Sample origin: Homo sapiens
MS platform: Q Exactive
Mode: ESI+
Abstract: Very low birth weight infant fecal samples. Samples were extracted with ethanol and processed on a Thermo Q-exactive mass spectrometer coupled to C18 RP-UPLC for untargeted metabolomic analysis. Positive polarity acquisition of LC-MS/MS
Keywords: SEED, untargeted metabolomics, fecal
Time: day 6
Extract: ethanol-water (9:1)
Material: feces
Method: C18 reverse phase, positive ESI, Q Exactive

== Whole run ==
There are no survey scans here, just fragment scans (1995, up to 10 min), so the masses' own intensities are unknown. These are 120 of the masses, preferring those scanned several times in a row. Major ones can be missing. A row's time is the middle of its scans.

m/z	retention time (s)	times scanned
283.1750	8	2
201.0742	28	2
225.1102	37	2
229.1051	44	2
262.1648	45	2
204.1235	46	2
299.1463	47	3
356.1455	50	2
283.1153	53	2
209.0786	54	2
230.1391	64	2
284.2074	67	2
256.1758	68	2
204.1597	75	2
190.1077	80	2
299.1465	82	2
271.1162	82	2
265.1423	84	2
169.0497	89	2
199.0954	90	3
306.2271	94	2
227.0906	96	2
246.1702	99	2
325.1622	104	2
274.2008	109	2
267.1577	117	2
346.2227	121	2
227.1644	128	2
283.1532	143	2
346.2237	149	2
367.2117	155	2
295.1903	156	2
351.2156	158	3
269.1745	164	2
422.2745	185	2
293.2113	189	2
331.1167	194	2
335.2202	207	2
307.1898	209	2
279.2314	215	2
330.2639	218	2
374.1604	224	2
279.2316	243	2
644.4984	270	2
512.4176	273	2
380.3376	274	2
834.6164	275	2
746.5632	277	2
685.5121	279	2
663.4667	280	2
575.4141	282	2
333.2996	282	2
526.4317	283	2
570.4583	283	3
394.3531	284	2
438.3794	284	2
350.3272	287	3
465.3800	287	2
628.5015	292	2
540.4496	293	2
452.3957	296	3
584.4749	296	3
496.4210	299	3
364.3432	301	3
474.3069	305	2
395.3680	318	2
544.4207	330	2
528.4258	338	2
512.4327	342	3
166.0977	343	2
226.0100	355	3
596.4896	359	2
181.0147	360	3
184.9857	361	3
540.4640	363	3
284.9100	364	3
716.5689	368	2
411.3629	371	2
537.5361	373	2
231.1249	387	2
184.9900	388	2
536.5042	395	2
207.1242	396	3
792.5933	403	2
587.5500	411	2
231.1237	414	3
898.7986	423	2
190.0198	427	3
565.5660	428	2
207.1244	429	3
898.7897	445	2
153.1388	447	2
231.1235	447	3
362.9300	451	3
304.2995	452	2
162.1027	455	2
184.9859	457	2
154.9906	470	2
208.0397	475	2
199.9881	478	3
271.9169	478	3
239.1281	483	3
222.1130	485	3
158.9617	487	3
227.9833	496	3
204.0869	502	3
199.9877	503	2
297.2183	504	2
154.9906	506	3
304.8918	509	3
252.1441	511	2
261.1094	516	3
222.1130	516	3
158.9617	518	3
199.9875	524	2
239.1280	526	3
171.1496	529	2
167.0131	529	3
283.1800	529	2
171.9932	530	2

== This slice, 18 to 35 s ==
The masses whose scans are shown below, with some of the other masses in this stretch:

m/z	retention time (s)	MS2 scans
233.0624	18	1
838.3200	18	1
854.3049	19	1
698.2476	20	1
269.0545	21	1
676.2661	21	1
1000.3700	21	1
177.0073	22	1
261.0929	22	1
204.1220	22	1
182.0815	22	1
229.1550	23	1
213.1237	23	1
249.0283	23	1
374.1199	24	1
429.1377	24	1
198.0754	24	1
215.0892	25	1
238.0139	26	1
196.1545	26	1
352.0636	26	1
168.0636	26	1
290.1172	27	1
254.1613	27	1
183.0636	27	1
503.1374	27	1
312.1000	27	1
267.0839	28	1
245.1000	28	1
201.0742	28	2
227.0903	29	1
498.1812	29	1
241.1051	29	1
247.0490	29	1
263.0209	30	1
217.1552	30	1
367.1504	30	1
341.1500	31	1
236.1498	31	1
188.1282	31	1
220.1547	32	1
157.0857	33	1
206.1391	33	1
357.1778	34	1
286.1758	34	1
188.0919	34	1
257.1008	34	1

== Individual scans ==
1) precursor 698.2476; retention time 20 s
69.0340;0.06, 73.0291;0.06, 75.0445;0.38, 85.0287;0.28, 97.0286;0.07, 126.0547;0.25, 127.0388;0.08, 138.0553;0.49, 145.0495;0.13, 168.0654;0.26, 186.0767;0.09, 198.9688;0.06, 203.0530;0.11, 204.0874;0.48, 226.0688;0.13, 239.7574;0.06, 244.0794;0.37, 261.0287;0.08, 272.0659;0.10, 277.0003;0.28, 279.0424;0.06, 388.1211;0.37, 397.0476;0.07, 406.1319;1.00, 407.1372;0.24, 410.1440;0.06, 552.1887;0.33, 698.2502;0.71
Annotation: Glycan Le-Y Tetra, CC(=O)NC1C(O)OC(CO)C(OC2OC(CO)C(O)C(O)C2OC2OC(C)C(O)C(O)C2O)C1OC1OC(C)C(O)C(O)C1O or a close isomer (C26H45NO19, [M+Na]+). Likely class: Organooxygen compounds.
Peaks:
- 69.0340 C4H5O+
- 73.0291 C3H5O2+
- 75.0445 C3H7O2+
- 85.0287 C4H5O2+
- 97.0286 C5H5O2+
- 126.0547 C6H8NO2+
- 127.0388 C6H7O3+
- 138.0553 C7H8NO2+
- 145.0495 C6H9O4+
- 168.0654 C8H10NO3+
- 186.0767 C8H12NO4+
- 203.0530 C6H12NaO6+
- 204.0874 C8H14NO5+
- 226.0688 C8H13NNaO5+
- 244.0794 C8H15NNaO6+
- 388.1211 C14H23NNaO10+
- 406.1319 C14H25NNaO11+
- 410.1440 C17H25NNaO9+
- 552.1887 C20H35NNaO15+
- 698.2502 C26H45NNaO19+ precursor

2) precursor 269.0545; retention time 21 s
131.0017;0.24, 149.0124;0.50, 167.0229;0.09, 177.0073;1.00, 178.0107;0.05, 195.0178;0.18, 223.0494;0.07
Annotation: Likely metal adduct ion.

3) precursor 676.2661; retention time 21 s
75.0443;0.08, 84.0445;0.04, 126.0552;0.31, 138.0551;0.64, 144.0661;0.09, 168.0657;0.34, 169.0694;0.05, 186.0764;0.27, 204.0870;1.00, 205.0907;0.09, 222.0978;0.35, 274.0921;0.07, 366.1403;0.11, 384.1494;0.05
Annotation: Elutes with scan 1, and the two masses fit one molecule, C26H45NO19, as [M+Na]+ there and [M+H]+ here. So this ion is probably C26H46NO19+.
Peaks:
- 75.0443 C3H7O2+
- 84.0445 C4H6NO+
- 126.0552 C6H8NO2+
- 138.0551 C7H8NO2+
- 144.0661 C6H10NO3+
- 168.0657 C8H10NO3+
- 186.0764 C8H12NO4+
- 204.0870 C8H14NO5+
- 222.0978 C8H16NO6+
- 274.0921 C11H16NO7+
- 366.1403 C14H24NO10+
- 384.1494 C14H26NO11+

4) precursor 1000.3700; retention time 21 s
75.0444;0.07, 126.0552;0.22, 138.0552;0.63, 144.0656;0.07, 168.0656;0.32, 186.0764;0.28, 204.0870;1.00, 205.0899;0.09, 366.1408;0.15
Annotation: Tentatively CC(=O)NC1C(OC2C(O)C(CO)OC(OC3C(CO)OC(O)C(O)C3O)C2O)OC(CO)C(O)C1OC1OC(C)C(OC2OC(CO)C(O)C(O)C2OC2OC(C)C(O)C(O)C2O)C(O)C1O or a related isomer (C38H65NO29, [M+H]+).
Peaks:
- 75.0444 C3H7O2+
- 126.0552 C6H8NO2+
- 138.0552 C7H8NO2+
- 144.0656 C6H10NO3+
- 168.0656 C8H10NO3+
- 186.0764 C8H12NO4+
- 204.0870 C8H14NO5+
- 366.1408 C14H24NO10+

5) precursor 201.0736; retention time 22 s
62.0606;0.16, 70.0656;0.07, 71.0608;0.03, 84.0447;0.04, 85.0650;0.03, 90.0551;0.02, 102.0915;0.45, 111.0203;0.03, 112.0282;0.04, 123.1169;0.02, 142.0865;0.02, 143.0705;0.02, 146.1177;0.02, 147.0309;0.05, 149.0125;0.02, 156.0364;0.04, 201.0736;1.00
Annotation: Likely inorganic or metal-containing ion. This scan alone may not settle the call.

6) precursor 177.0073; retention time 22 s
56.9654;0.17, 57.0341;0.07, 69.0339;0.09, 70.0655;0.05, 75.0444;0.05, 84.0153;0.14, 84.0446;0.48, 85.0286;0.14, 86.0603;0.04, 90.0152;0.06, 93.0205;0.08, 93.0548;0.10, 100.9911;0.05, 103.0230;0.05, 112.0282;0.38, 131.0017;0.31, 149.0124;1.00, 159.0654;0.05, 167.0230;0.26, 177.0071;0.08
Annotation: Likely metal adduct ion.

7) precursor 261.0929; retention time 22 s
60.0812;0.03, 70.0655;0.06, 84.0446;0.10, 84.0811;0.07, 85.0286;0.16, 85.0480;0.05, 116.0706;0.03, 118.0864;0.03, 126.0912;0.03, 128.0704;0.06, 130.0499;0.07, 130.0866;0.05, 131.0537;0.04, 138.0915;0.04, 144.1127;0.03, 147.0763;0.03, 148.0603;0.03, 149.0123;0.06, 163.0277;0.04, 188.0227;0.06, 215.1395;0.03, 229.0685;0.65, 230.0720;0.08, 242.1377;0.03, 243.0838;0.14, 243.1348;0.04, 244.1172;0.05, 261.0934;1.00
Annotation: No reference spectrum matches. No formula scored well. Low-mass fragments fit 85.0286 C4H5O2+. Possible markers: 85.0286 (the acylcarnitine marker).

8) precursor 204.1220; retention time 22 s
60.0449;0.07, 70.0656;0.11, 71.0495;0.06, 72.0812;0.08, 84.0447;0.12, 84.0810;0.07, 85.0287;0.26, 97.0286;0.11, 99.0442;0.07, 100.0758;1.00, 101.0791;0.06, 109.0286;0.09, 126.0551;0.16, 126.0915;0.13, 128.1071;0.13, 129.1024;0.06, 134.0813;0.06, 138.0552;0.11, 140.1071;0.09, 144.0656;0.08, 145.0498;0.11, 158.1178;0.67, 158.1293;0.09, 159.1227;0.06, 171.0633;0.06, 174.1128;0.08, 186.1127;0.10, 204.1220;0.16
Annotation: Ion formula C9H18NO4+; adduct and structure open. This scan alone may not settle the call.
Peaks:
- 60.0449 C2H6NO+
- 70.0656 C4H8N+
- 71.0495 C4H7O+
- 72.0812 C4H10N+
- 84.0447 C4H6NO+
- 84.0810 C5H10N+
- 85.0287 C4H5O2+
- 97.0286 C5H5O2+
- 99.0442 C5H7O2+
- 100.0758 C5H10NO+
- 109.0286 C6H5O2+
- 126.0551 C6H8NO2+
- 126.0915 C7H12NO+
- 128.1071 C7H14NO+
- 134.0813 C5H12NO3+
- 138.0552 C7H8NO2+
- 140.1071 C8H14NO+
- 144.0656 C6H10NO3+
- 145.0498 C6H9O4+
- 158.1178 C8H16NO2+
- 174.1128 C8H16NO3+
- 186.1127 C9H16NO3+
- 204.1220 C9H18NO4+ precursor

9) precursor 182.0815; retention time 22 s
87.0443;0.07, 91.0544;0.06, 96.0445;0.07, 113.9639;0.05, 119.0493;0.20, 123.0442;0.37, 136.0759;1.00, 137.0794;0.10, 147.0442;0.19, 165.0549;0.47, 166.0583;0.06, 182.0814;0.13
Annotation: Putatively Tyrosine (C9H11NO3, [M+H]+): OC(=O)C(N)Cc1ccc(O)cc1. Compound class: Carboxylic acids and derivatives.
Peaks:
- 91.0544 C7H7+
- 119.0493 C8H7O+
- 123.0442 C7H7O2+
- 136.0759 C8H10NO+
- 147.0442 C9H7O2+
- 165.0549 C9H9O3+
- 182.0814 C9H12NO3+ precursor

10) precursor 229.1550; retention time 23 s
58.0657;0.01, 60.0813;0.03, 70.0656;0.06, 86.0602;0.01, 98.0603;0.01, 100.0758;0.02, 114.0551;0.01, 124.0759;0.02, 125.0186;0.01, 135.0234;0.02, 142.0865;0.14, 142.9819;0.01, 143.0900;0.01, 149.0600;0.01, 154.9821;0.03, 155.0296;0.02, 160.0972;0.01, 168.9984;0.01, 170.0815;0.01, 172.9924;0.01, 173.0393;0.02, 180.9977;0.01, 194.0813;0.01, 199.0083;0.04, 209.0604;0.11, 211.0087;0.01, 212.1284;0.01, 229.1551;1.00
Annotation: C11H21N2O3+; most likely C11H20N2O3 as [M+H]+. No structure assigned. This scan alone may not settle the call.
Peaks:
- 58.0657 C3H8N+
- 60.0813 C3H10N+
- 70.0656 C4H8N+
- 86.0602 C4H8NO+
- 98.0603 C5H8NO+
- 100.0758 C5H10NO+
- 114.0551 C5H8NO2+
- 124.0759 C7H10NO+
- 142.0865 C7H12NO2+
- 160.0972 C7H14NO3+
- 170.0815 C8H12NO3+
- 212.1284 C11H18NO3+
- 229.1551 C11H21N2O3+ precursor

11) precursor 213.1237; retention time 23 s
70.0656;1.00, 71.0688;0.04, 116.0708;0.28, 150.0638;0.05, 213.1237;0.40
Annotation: Likely Pro-Pro, O=C(O)C1CCCN1C(=O)C1CCCN1 or a close isomer (C10H16N2O3, [M+H]+).
Peaks:
- 70.0656 C4H8N+
- 116.0708 C5H10NO2+
- 213.1237 C10H17N2O3+ precursor

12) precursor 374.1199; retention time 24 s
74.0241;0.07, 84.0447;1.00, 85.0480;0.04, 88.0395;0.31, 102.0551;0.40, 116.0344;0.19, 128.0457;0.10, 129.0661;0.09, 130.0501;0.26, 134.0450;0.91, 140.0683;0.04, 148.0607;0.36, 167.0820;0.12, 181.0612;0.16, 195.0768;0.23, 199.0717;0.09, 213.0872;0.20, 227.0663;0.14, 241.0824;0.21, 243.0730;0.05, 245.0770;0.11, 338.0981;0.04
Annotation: C14H20N3O9+; most likely C14H19N3O9 as [M+H]+. No structure assigned.
Peaks:
- 74.0241 C2H4NO2+
- 84.0447 C4H6NO+
- 88.0395 C3H6NO2+
- 102.0551 C4H8NO2+
- 116.0344 C4H6NO3+
- 128.0457 C4H6N3O2+
- 129.0661 C5H9N2O2+
- 130.0501 C5H8NO3+
- 134.0450 C4H8NO4+
- 148.0607 C5H10NO4+
- 167.0820 C8H11N2O2+
- 181.0612 C8H9N2O3+
- 195.0768 C9H11N2O3+
- 199.0717 C8H11N2O4+
- 213.0872 C9H13N2O4+
- 227.0663 C9H11N2O5+
- 241.0824 C10H13N2O5+
- 245.0770 C9H13N2O6+
- 338.0981 C14H16N3O7+
Chance of each structure:
- Glu-Glu-Asp, NC(CCC(=O)O)C(=O)NC(CCC(=O)O)C(=O)NC(CC(=O)O)C(=O)O as [M+H-H2O]+, p=0.11
- O=C(O)CCC(NC(=O)C1CCC(=O)N1)C(=O)NC(CC(=O)O)C(=O)O as [M+H]+ (in silico), p=0.10
- other, p=0.79

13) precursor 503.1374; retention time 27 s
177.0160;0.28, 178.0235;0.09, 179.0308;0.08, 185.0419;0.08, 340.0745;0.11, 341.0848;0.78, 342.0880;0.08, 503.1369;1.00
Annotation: C19H28NaO14+; most likely C19H28O14 as [M+Na]+. No structure assigned. Likely class: Organooxygen compounds.
Peaks:
- 177.0160 C7H6NaO4+
- 178.0235 C7H7NaO4+•
- 179.0308 C7H8NaO4+
- 185.0419 C6H10NaO5+
- 341.0848 C13H18NaO9+
- 503.1369 C19H28NaO14+ precursor
Chance of each structure for C19H28O14 [M+Na]+:
- COc1cc(O)cc(OC2OC(CO)C(O)C(O)C2O)c1OC1OC(CO)C(O)C(O)C1O (in silico), p=0.11
- COc1c(OC2OC(CO)C(O)C(O)C2O)ccc(OC2OC(CO)C(O)C(O)C2O)c1O (in silico), p=0.04
- COc1cc(OC2OC(CO)C(O)C(O)C2O)cc(O)c1OC1OC(CO)C(O)C(O)C1O (in silico), p=0.04
- other, p=0.81

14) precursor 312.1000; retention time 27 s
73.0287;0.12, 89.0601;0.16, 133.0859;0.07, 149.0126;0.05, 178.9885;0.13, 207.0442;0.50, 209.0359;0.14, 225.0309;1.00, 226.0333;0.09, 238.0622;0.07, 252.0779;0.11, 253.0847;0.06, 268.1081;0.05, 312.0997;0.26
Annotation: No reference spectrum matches. No formula scored well. Neutral losses: C2H4O2 to 252.0779. Low-mass fragments fit 89.0601 C4H9O2+, 73.0287 C3H5O2+. Possible markers: 89.0601 (polyethylene glycol unit).

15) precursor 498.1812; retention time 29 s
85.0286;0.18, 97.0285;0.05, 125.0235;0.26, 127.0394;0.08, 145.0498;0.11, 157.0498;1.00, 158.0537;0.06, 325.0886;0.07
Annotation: Comes out with scan 13, and the two masses fit one molecule, C19H28O14, as [M+Na]+ there and [M+NH4]+ here. That would make the ion C19H32NO14+.
Peaks:
- 85.0286 C4H5O2+
- 97.0285 C5H5O2+
- 127.0394 C6H7O3+
- 145.0498 C6H9O4+
- 157.0498 C7H9O4+

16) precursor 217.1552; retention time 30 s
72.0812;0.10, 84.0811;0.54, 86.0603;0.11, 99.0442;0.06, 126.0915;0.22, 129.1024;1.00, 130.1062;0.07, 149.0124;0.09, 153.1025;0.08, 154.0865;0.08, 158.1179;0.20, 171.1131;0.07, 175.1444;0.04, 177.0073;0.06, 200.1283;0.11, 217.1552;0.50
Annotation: C10H21N2O3+; most likely C10H20N2O3 as [M+H]+. No structure assigned. Likely class: Carboxylic acids and derivatives.
Peaks:
- 72.0812 C4H10N+
- 84.0811 C5H10N+
- 86.0603 C4H8NO+
- 99.0442 C5H7O2+
- 126.0915 C7H12NO+
- 129.1024 C6H13N2O+
- 153.1025 C8H13N2O+
- 154.0865 C8H12NO2+
- 158.1179 C8H16NO2+
- 171.1131 C8H15N2O2+
- 175.1444 C8H19N2O2+
- 200.1283 C10H18NO3+
- 217.1552 C10H21N2O3+ precursor
Chance of each structure for C10H20N2O3 [M+H]+:
- ethyl (2S)-2-acetamido-6-aminohexanoate, CCOC(=O)C(CCCCN)NC(C)=O, p=0.15
- Lys-C4:0, CCCC(=O)NC(CCCCN)C(=O)O, p=0.04
- other, p=0.81

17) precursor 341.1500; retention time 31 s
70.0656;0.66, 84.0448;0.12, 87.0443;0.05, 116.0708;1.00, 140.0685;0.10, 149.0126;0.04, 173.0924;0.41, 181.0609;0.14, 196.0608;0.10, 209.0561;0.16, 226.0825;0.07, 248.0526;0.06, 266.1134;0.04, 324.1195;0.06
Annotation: Level 4: C19H20N2O4 | [M+H]+.
Peaks:
- 70.0656 C4H8N+
- 84.0448 C4H6NO+
- 87.0443 C4H7O2+
- 116.0708 C5H10NO2+
- 173.0924 C7H13N2O3+
- 181.0609 C8H9N2O3+
- 196.0608 C9H10NO4+
- 209.0561 C9H9N2O4+

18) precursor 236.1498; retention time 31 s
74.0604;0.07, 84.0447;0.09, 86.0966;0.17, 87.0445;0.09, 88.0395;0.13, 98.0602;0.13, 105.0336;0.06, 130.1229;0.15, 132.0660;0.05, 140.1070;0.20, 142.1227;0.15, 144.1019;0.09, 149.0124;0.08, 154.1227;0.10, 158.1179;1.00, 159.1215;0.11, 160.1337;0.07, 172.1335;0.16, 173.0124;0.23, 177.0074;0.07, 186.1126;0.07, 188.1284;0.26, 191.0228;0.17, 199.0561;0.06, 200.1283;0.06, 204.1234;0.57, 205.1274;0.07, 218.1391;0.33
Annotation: Ion formula C10H22NO5+; adduct and structure open.
Peaks:
- 74.0604 C3H8NO+
- 84.0447 C4H6NO+
- 86.0966 C5H12N+
- 87.0445 C4H7O2+
- 88.0395 C3H6NO2+
- 98.0602 C5H8NO+
- 105.0336 C7H5O+
- 130.1229 C7H16NO+
- 132.0660 C5H10NO3+
- 140.1070 C8H14NO+
- 142.1227 C8H16NO+
- 144.1019 C7H14NO2+
- 154.1227 C9H16NO+
- 158.1179 C8H16NO2+
- 160.1337 C8H18NO2+
- 172.1335 C9H18NO2+
- 186.1126 C9H16NO3+
- 188.1284 C9H18NO3+
- 200.1283 C10H18NO3+
- 204.1234 C9H18NO4+
- 218.1391 C10H20NO4+

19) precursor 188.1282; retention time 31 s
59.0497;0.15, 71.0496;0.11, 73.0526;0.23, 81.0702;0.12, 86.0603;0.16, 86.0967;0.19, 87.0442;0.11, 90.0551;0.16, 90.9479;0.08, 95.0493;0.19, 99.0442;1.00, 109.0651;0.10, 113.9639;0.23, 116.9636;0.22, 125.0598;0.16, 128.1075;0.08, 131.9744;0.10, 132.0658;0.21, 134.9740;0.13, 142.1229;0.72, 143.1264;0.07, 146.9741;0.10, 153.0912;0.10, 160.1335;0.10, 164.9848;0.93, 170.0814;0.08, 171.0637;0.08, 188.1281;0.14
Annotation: Ion formula C9H18NO3+; adduct and structure open.
Peaks:
- 59.0497 C3H7O+
- 71.0496 C4H7O+
- 81.0702 C6H9+
- 86.0603 C4H8NO+
- 86.0967 C5H12N+
- 87.0442 C4H7O2+
- 90.0551 C3H8NO2+
- 95.0493 C6H7O+
- 99.0442 C5H7O2+
- 109.0651 C7H9O+
- 125.0598 C7H9O2+
- 128.1075 C7H14NO+
- 132.0658 C5H10NO3+
- 142.1229 C8H16NO+
- 153.0912 C9H13O2+
- 160.1335 C8H18NO2+
- 188.1281 C9H18NO3+ precursor

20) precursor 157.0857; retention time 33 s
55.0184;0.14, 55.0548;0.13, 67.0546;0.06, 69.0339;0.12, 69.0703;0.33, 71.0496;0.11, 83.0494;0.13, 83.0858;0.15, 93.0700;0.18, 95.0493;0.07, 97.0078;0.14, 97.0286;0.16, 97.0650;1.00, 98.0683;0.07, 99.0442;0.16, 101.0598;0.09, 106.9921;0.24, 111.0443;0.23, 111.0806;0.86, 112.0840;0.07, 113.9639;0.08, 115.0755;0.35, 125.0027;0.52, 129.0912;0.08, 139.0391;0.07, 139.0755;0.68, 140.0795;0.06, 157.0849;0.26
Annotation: Ion formula C8H13O3+; adduct and structure open.
Peaks:
- 55.0184 C3H3O+
- 55.0548 C4H7+
- 67.0546 C5H7+
- 69.0339 C4H5O+
- 69.0703 C5H9+
- 71.0496 C4H7O+
- 83.0494 C5H7O+
- 83.0858 C6H11+
- 93.0700 C7H9+
- 95.0493 C6H7O+
- 97.0286 C5H5O2+
- 97.0650 C6H9O+
- 99.0442 C5H7O2+
- 101.0598 C5H9O2+
- 111.0443 C6H7O2+
- 111.0806 C7H11O+
- 115.0755 C6H11O2+
- 129.0912 C7H13O2+
- 139.0755 C8H11O2+
- 157.0849 C8H13O3+ precursor

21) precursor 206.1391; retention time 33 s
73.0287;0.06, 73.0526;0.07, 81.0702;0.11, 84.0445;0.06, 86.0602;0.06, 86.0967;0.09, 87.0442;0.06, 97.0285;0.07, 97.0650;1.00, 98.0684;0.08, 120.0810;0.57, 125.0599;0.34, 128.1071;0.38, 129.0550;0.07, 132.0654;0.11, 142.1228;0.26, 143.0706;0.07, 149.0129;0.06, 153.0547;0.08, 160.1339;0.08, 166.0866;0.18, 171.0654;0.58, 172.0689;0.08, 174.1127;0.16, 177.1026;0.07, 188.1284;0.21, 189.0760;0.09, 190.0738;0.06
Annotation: Ion formula C9H20NO4+; adduct and structure open.
Peaks:
- 73.0287 C3H5O2+
- 81.0702 C6H9+
- 87.0442 C4H7O2+
- 97.0285 C5H5O2+
- 97.0650 C6H9O+
- 125.0599 C7H9O2+
- 129.0550 C6H9O3+
- 143.0706 C7H11O3+
- 160.1339 C8H18NO2+
- 174.1127 C8H16NO3+
- 188.1284 C9H18NO3+

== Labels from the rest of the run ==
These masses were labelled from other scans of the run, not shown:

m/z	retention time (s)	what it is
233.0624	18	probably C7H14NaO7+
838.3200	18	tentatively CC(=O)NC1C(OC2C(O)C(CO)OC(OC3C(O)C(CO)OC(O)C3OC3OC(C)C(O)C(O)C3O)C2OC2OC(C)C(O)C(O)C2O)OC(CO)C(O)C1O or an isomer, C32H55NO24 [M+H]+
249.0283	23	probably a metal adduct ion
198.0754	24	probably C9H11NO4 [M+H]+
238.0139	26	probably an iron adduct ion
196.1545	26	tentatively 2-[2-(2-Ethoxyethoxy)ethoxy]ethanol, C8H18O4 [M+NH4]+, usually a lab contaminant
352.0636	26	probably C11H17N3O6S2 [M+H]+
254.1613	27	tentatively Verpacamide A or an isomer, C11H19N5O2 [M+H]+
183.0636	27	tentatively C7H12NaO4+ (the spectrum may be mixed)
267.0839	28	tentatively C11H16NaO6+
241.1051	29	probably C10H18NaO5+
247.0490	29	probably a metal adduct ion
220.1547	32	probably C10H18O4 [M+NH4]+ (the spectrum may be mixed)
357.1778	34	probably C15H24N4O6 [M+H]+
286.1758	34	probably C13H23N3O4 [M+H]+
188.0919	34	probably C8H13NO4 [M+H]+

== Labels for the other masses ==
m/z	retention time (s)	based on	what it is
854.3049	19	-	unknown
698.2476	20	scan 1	Glycan Le-Y Tetra or an isomer, C26H45NO19 [M+Na]+
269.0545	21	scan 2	probably a metal adduct ion
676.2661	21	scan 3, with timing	probably [M+H]+ of the molecule that gives 698.2476 (Glycan Le-Y Tetra or an isomer)
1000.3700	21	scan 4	tentatively CC(=O)NC1C(OC2C(O)C(CO)OC(OC3C(CO)OC(O)C(O)C3O)C2O)OC(CO)C(O)C1OC1OC(C)C(OC2OC(CO)C(O)C(O)C2OC2OC(C)C(O)C(O)C2O)C(O)C1O or an isomer, C38H65NO29 [M+H]+
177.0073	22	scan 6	probably a metal adduct ion
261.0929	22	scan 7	unknown
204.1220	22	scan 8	probably C9H18NO4+
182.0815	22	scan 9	putatively Tyrosine, C9H11NO3 [M+H]+
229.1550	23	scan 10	probably C11H20N2O3 [M+H]+
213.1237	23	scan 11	likely Pro-Pro or an isomer, C10H16N2O3 [M+H]+
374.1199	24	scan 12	probably C14H19N3O9 [M+H]+
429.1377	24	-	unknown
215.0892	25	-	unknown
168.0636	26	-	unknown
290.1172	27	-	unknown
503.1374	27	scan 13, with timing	probably [M+Na]+ of the molecule that gives 498.1812 (C19H28O14)
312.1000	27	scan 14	unknown
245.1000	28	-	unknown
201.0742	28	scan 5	probably an inorganic or metal-containing ion
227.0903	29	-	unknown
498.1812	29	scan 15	probably C19H28O14 [M+NH4]+
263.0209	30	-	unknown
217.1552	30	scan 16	probably C10H20N2O3 [M+H]+
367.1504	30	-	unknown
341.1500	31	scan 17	probably C19H20N2O4 [M+H]+
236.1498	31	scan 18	C10H22NO5+
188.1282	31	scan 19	C9H18NO3+
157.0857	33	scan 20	C8H13O3+
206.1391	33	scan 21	C9H20NO4+
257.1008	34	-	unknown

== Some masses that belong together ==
- At 20 s, 2 masses probably come from one molecule, Glycan Le-Y Tetra or an isomer (C26H45NO19): 698.2476 [M+Na]+ and 676.2661 [M+H]+.
- At 29 s, 2 masses probably come from one molecule, C19H28O14: 498.1812 [M+NH4]+ and 503.1374 [M+Na]+.